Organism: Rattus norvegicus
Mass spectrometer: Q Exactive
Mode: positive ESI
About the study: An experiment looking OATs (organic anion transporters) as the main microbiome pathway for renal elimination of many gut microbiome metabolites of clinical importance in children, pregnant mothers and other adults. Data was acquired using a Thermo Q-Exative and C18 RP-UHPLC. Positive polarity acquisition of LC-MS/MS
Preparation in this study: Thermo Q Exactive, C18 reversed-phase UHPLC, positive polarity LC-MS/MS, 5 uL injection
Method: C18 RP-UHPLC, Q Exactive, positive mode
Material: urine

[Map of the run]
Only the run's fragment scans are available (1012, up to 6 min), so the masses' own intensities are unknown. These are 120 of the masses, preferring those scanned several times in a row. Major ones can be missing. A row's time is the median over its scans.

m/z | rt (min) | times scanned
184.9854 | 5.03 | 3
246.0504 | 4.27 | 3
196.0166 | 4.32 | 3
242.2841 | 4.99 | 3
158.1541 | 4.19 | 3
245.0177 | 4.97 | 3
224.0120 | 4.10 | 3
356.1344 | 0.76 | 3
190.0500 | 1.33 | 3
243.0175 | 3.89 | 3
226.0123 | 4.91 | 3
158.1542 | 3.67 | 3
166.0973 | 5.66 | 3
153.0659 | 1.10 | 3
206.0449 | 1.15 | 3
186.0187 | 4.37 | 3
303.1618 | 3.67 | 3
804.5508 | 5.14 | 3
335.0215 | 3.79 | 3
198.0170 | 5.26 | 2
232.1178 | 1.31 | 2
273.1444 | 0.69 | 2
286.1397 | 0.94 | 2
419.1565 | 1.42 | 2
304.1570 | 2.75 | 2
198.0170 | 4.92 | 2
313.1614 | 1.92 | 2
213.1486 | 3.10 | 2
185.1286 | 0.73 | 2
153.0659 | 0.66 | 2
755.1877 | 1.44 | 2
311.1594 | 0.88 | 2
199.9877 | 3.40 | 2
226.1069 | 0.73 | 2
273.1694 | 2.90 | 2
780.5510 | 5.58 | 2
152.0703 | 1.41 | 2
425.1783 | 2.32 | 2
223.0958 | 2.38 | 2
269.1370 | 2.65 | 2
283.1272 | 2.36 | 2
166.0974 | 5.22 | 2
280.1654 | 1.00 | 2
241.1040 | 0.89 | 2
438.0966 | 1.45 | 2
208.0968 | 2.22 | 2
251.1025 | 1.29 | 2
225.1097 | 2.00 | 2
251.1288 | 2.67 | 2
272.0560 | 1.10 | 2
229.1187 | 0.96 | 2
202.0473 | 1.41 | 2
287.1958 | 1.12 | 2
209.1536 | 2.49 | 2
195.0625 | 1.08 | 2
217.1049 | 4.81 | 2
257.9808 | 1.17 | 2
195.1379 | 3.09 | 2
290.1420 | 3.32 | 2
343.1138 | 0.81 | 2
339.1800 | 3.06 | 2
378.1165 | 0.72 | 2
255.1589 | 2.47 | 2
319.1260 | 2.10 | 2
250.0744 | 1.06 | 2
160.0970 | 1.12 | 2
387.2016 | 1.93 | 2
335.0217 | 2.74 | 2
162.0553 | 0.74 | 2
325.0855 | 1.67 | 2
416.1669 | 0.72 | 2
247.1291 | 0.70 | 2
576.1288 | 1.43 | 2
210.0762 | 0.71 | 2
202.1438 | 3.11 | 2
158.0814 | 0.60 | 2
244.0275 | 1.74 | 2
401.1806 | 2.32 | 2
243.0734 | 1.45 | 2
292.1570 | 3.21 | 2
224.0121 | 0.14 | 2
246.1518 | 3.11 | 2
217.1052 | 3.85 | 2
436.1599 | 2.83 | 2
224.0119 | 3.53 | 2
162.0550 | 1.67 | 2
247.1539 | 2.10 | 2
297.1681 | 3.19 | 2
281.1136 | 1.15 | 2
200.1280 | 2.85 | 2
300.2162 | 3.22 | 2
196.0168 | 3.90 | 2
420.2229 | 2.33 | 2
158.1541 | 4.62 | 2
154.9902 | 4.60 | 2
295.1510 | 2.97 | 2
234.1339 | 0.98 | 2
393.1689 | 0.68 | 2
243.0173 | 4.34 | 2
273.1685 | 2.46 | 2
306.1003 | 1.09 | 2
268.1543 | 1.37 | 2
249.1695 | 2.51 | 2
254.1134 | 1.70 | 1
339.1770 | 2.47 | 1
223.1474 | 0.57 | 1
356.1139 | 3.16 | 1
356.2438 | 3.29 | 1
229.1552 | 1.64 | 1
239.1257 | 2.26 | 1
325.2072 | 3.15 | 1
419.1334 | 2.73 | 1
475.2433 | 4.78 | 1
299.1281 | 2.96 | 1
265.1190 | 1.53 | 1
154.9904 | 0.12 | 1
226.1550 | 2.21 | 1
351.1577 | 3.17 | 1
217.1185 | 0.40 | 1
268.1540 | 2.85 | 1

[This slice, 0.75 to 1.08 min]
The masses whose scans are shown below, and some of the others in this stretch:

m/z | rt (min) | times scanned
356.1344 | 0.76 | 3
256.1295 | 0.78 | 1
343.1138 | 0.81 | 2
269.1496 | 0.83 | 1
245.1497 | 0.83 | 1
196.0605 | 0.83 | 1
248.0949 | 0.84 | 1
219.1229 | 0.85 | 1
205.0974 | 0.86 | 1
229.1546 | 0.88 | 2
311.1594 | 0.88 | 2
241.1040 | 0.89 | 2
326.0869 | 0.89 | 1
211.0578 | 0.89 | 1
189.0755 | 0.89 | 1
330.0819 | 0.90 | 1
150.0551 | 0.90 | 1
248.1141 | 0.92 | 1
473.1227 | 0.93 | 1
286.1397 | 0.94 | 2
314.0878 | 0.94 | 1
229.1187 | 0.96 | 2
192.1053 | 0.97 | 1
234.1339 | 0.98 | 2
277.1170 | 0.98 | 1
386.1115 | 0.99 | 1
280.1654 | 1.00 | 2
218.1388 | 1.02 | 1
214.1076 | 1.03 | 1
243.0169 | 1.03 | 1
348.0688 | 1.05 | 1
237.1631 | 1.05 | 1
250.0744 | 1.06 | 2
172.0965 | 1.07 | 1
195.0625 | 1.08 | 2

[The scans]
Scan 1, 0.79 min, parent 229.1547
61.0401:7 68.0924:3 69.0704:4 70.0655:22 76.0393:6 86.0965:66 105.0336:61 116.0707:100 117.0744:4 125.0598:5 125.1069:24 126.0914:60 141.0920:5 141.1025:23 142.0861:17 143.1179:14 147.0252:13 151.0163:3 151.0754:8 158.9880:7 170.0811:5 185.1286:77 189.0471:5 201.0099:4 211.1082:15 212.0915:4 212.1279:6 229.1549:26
Ion C11H21N2O3+, likely [M+H]+ of C11H20N2O3; structure open. Likely class: Carboxylic acids and derivatives.
Chance of each structure for C11H20N2O3 [M+H]+: 0.07 H-Ile-Pro-OH, CCC(C)C(N)C(=O)N1CCCC1C(=O)O | 0.04 Leucylproline, CC(C)CC(N)C(=O)N1CCCC1C(=O)O | 0.89 other
Assigned peaks: 70.0655 C4H8N+ | 76.0393 C2H6NO2+ | 86.0965 C5H12N+ | 105.0336 C7H5O+ | 116.0707 C5H10NO2+ | 125.0598 C7H9O2+ | 125.1069 C7H13N2+ | 126.0914 C7H12NO+ | 141.0920 C8H13O2+ (C3H8N2O lost) | 141.1025 C7H13N2O+ (C4H8O2 lost) | 142.0861 C7H12NO2+ (C4H9NO lost) | 143.1179 C7H15N2O+ (C4H6O2 lost) | 151.0754 C9H11O2+ | 170.0811 C8H12NO3+ (C3H9N lost) | 185.1286 C9H17N2O2+ (C2H4O lost) | 212.1279 C11H18NO3+ (NH3 lost) | 229.1549 precursor

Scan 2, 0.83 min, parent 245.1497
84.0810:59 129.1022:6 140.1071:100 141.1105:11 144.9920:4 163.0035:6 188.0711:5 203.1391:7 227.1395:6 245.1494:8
Ion C11H21N2O4+, likely [M+H]+ of C11H20N2O4; structure open. Likely class: Carboxylic acids and derivatives.
Chance of each structure for C11H20N2O4 [M+H]+: 0.22 2-acetamido-6-(propanoylamino)hexanoic acid, CCC(=O)NCCCCC(NC(C)=O)C(=O)O (in silico) | 0.78 other
Assigned peaks: 84.0810 C5H10N+ | 129.1022 C6H13N2O+ | 140.1071 C8H14NO+ | 203.1391 C9H19N2O3+ (C2H2O lost) | 227.1395 C11H19N2O3+ (H2O lost) | 245.1494 precursor

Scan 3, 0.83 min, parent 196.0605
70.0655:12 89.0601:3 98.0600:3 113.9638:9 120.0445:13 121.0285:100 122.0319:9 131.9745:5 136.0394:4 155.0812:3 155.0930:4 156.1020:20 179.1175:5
Ion C9H10NO4+, likely [M+H]+ of C9H9NO4; structure open.
Assigned peaks: 120.0445 C7H6NO+ (C2H4O3 lost) | 121.0285 C7H5O2+ (C2H5NO2 lost)

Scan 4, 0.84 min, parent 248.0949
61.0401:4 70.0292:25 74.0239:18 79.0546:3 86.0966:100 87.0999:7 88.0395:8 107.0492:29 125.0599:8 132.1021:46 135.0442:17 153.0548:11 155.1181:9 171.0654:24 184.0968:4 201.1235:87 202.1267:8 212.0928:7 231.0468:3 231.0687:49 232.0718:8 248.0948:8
Ion formula C10H18NO4S+; adduct and structure open.
Assigned peaks: 107.0492 C7H7O+ | 125.0599 C7H9O2+ | 135.0442 C8H7O2+ | 153.0548 C8H9O3+ | 171.0654 C8H11O4+ (C2H7NS lost) | 212.0928 C10H14NO4+ | 231.0687 C10H15O4S+ (NH3 lost) | 248.0948 precursor

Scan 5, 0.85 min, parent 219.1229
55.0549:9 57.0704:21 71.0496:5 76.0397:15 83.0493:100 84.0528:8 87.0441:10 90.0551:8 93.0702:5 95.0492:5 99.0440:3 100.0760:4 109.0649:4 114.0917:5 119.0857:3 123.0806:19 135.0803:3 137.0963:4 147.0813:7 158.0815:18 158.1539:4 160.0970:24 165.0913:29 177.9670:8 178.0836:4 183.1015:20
Ion C10H19O5+, likely [M+H]+ of C10H18O5; structure open.
Assigned peaks: 55.0549 C4H7+ | 57.0704 C4H9+ | 71.0496 C4H7O+ | 83.0493 C5H7O+ | 87.0441 C4H7O2+ | 93.0702 C7H9+ | 95.0492 C6H7O+ | 123.0806 C8H11O+ | 137.0963 C9H13O+ | 147.0813 C10H11O+ | 165.0913 C10H13O2+ (3 H2O lost) | 183.1015 C10H15O3+ (2 H2O lost)

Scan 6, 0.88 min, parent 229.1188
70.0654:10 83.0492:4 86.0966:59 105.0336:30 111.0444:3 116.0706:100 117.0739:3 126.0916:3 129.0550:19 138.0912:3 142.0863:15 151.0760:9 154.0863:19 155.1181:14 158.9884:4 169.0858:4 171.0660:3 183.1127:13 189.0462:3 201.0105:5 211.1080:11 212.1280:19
Ion C10H17N2O4+, likely [M+H]+ of C10H16N2O4; structure open.
Assigned peaks: 70.0654 C4H8N+ | 86.0966 C5H12N+ | 105.0336 C7H5O+ | 116.0706 C5H10NO2+ | 129.0550 C6H9O3+ | 142.0863 C7H12NO2+ (C3H5NO2 lost) | 151.0760 C9H11O2+ (CH6N2O2 lost) | 154.0863 C8H12NO2+ (C2H5NO2 lost) | 155.1181 C8H15N2O+ (C2H2O3 lost) | 183.1127 C9H15N2O2+ (CH2O2 lost) | 211.1080 C10H15N2O3+ (H2O lost)

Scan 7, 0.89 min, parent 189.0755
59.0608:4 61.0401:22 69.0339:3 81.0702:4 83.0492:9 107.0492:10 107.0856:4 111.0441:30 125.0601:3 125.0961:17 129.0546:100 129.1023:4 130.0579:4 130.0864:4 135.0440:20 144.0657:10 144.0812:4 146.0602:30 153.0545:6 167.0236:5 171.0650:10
Ion C8H13O5+, likely [M+H]+ of C8H12O5; structure open.
Chance of each structure for C8H12O5 [M+H]+: 0.41 2-[(2S,5R)-5-(carboxymethyl)oxolan-2-yl]acetic acid, O=C(O)CC1CCC(CC(=O)O)O1 | 0.59 other
Assigned peaks: 81.0702 C6H9+ | 83.0492 C5H7O+ | 107.0492 C7H7O+ | 111.0441 C6H7O2+ (C2H6O3 lost) | 129.0546 C6H9O3+ (C2H4O2 lost) | 135.0440 C8H7O2+ (3 H2O lost) | 153.0545 C8H9O3+ (2 H2O lost) | 171.0650 C8H11O4+ (H2O lost)

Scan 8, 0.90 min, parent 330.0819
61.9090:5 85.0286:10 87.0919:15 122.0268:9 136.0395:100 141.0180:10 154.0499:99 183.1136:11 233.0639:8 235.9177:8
Ion C13H16NO9+, likely [M+H]+ of C13H15NO9; structure open. Likely class: Organooxygen compounds.
Assigned peaks: 85.0286 C4H5O2+ | 136.0395 C7H6NO2+ | 141.0180 C6H5O4+ | 154.0499 C7H8NO3+

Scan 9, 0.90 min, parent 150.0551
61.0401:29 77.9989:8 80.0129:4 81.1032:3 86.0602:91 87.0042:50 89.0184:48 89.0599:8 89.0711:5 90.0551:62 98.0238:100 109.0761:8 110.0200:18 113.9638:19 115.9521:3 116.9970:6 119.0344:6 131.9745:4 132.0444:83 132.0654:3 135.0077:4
Ion C8H8NO2+, likely [M+H]+ of C8H7NO2; structure open.

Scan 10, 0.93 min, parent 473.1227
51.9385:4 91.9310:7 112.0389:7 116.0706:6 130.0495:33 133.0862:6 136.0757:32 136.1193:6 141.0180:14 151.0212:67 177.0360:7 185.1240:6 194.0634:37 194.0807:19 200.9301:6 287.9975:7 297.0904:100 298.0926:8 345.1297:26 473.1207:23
Neutral losses: C6H8O6 to 297.0904. Formula candidates: C19H25N2O10S+ 0.56. The first would be C19H24N2O10S as [M+H]+. Assuming C19H25N2O10S+: fragment formulas: 345.1297 C14H21N2O8+, 297.0904 C13H17N2O4S+, 287.9975 C9H6NO10+, 194.0807 C10H12NO3+, 194.0634 C10H12NOS+, 177.0360 C10H9OS+, 151.0212 C8H7OS+, 141.0180 C6H5O4+, 136.0757 C8H10NO+, 133.0862 C6H13O3+, 130.0495 C5H8NO3+, 116.0706 C5H10NO2+, 112.0389 C5H6NO2+.

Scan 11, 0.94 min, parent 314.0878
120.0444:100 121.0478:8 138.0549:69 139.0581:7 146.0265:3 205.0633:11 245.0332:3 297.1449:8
Ion C13H16NO8+, likely [M+H]+ of C13H15NO8; structure open.
Chance of each structure for C13H15NO8 [M+H]+: 0.35 Nc1ccccc1C(=O)OC1OC(C(=O)O)C(O)C(O)C1O | 0.65 other
Assigned peaks: 120.0444 C7H6NO+ | 138.0549 C7H8NO2+

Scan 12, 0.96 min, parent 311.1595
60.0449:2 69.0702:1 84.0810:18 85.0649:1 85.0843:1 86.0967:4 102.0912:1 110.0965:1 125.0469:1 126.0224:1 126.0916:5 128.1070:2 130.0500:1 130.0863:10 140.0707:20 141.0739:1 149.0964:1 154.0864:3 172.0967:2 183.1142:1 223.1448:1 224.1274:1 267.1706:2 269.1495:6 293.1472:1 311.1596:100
Ion C15H23N2O5+, likely [M+H]+ of C15H22N2O5; structure open.
Chance of each structure for C15H22N2O5 [M+H]+: 0.07 COc1cn(CCCCC(NC(C)=O)C(=O)O)c(C)cc1=O (in silico) | 0.03 CCc1c(O)c(=O)ccn1CCCCC(NC(C)=O)C(=O)O (in silico) | 0.90 other
Assigned peaks: 60.0449 C2H6NO+ | 84.0810 C5H10N+ | 85.0649 C5H9O+ | 86.0967 C5H12N+ | 110.0965 C7H12N+ | 126.0916 C7H12NO+ | 128.1070 C7H14NO+ | 130.0863 C6H12NO2+ | 140.0707 C7H10NO2+ | 149.0964 C10H13O+ | 154.0864 C8H12NO2+ | 172.0967 C8H14NO3+ | 224.1274 C12H18NO3+ (C3H5NO2 lost) | 267.1706 C14H23N2O3+ (CO2 lost) | 269.1495 C13H21N2O4+ (C2H2O lost) | 311.1596 precursor

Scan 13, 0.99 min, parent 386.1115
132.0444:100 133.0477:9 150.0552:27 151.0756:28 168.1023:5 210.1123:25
Formula candidates: C20H17N3NaO4+ 0.10.

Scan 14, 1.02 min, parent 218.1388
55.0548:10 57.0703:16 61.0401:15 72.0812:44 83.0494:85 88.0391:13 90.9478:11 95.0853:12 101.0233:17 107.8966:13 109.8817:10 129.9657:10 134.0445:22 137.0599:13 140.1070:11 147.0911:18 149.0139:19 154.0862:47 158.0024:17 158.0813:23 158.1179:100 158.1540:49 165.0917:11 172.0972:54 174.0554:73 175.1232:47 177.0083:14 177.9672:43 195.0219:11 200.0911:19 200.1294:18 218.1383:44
Ion formula C10H20NO4+; adduct and structure open.
Assigned peaks: 55.0548 C4H7+ | 57.0703 C4H9+ | 72.0812 C4H10N+ | 83.0494 C5H7O+ | 88.0391 C3H6NO2+ | 95.0853 C7H11+ | 101.0233 C4H5O3+ | 134.0445 C4H8NO4+ (C6H12 lost) | 137.0599 C8H9O2+ | 140.1070 C8H14NO+ (C2H6O3 lost) | 154.0862 C8H12NO2+ | 158.0813 C7H12NO3+ (C3H8O lost) | 158.1179 C8H16NO2+ (C2H4O2 lost) | 165.0917 C10H13O2+ (2 H2O + NH3 lost) | 172.0972 C8H14NO3+ (C2H6O lost) | 218.1383 precursor

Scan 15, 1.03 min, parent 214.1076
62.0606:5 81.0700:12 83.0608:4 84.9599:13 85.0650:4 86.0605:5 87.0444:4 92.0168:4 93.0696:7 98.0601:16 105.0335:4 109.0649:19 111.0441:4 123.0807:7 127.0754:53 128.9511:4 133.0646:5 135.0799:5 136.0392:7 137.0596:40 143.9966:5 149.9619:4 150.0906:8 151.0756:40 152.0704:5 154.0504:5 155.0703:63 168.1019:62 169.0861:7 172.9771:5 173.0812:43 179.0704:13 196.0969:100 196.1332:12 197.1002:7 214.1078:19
Ion formula C10H16NO4+; adduct and structure open.
Assigned peaks: 62.0606 C2H8NO+ | 81.0700 C6H9+ | 85.0650 C5H9O+ | 86.0605 C4H8NO+ | 93.0696 C7H9+ | 98.0601 C5H8NO+ | 109.0649 C7H9O+ | 111.0441 C6H7O2+ | 123.0807 C8H11O+ (C2H5NO3 lost) | 127.0754 C7H11O2+ (C3H5NO2 lost) | 133.0646 C9H9O+ | 135.0799 C9H11O+ (CH5NO3 lost) | 136.0392 C7H6NO2+ | 137.0596 C8H9O2+ (C2H7NO2 lost) | 150.0906 C9H12NO+ (CH2O2 + H2O lost) | 151.0756 C9H11O2+ (CH5NO2 lost) | 152.0704 C8H10NO2+ (C2H6O2 lost) | 154.0504 C7H8NO3+ (C3H8O lost) | 155.0703 C8H11O3+ (C2H5NO lost) | 168.1019 C9H14NO2+ (CH2O2 lost) | 169.0861 C9H13O3+ (CH3NO lost) | 173.0812 C8H13O4+ (C2H3N lost) | 179.0704 C10H11O3+ (H2O + NH3 lost) | 196.0969 C10H14NO3+ (H2O lost) | 214.1078 precursor

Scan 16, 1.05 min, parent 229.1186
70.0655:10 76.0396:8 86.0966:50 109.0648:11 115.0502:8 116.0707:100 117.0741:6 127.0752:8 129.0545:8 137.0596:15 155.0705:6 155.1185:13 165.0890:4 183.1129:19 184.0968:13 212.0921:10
Ion C10H17N2O4+, likely [M+H]+ of C10H16N2O4; structure open. Likely class: Carboxylic acids and derivatives.
Assigned peaks: 70.0655 C4H8N+ | 76.0396 C2H6NO2+ | 86.0966 C5H12N+ | 109.0648 C7H9O+ | 115.0502 C4H7N2O2+ | 116.0707 C5H10NO2+ | 127.0752 C7H11O2+ | 129.0545 C6H9O3+ | 137.0596 C8H9O2+ (C2H8N2O2 lost) | 155.0705 C8H11O3+ (C2H6N2O lost) | 155.1185 C8H15N2O+ (C2H2O3 lost) | 183.1129 C9H15N2O2+ (CH2O2 lost) | 184.0968 C9H14NO3+ (CH3NO lost) | 212.0921 C10H14NO4+ (NH3 lost)

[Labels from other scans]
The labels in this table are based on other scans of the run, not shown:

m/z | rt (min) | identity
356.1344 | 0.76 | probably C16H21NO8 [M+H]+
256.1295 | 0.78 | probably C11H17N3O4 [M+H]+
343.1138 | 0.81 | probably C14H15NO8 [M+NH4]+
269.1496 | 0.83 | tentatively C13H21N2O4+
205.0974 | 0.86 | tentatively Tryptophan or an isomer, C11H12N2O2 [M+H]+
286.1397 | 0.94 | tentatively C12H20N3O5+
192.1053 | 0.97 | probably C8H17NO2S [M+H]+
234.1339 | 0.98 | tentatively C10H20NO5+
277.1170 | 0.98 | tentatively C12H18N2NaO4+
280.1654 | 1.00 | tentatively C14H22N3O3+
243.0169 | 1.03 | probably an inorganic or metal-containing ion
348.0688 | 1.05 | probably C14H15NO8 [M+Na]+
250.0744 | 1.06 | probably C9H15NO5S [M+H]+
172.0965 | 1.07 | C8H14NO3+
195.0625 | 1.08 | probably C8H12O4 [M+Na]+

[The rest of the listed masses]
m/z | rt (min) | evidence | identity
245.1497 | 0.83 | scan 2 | probably C11H20N2O4 [M+H]+
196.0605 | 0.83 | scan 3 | probably C9H9NO4 [M+H]+
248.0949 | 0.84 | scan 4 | C10H18NO4S+
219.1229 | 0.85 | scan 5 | probably C10H18O5 [M+H]+
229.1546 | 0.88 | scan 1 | probably C11H20N2O3 [M+H]+
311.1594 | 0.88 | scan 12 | probably C15H22N2O5 [M+H]+
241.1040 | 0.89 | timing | probably [M+Na]+ of the molecule that gives 219.1229 (C10H18O5)
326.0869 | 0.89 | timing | probably [M+H]+ of the molecule that gives 343.1138 (C14H15NO8)
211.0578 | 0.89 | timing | probably [M+Na]+ of the molecule that gives 189.0755 (C8H12O5)
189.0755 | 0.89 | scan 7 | probably C8H12O5 [M+H]+
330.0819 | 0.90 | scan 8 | probably C13H15NO9 [M+H]+
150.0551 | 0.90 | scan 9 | probably C8H7NO2 [M+H]+
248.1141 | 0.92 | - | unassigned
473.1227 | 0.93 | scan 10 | unassigned
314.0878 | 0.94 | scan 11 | probably C13H15NO8 [M+H]+
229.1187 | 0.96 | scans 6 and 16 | probably C10H16N2O4 [M+H]+
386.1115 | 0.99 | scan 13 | unassigned
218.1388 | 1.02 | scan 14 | C10H20NO4+
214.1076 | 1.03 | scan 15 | C10H16NO4+
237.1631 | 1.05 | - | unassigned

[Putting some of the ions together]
- At 0.81 min, 2 masses probably come from one molecule, C14H15NO8: 343.1138 [M+NH4]+ and 326.0869 [M+H]+.
- At 0.85 min, 2 masses probably come from one molecule, C10H18O5: 219.1229 [M+H]+ and 241.1040 [M+Na]+.
- At 0.89 min, 2 masses probably come from one molecule, C8H12O5: 189.0755 [M+H]+ and 211.0578 [M+Na]+.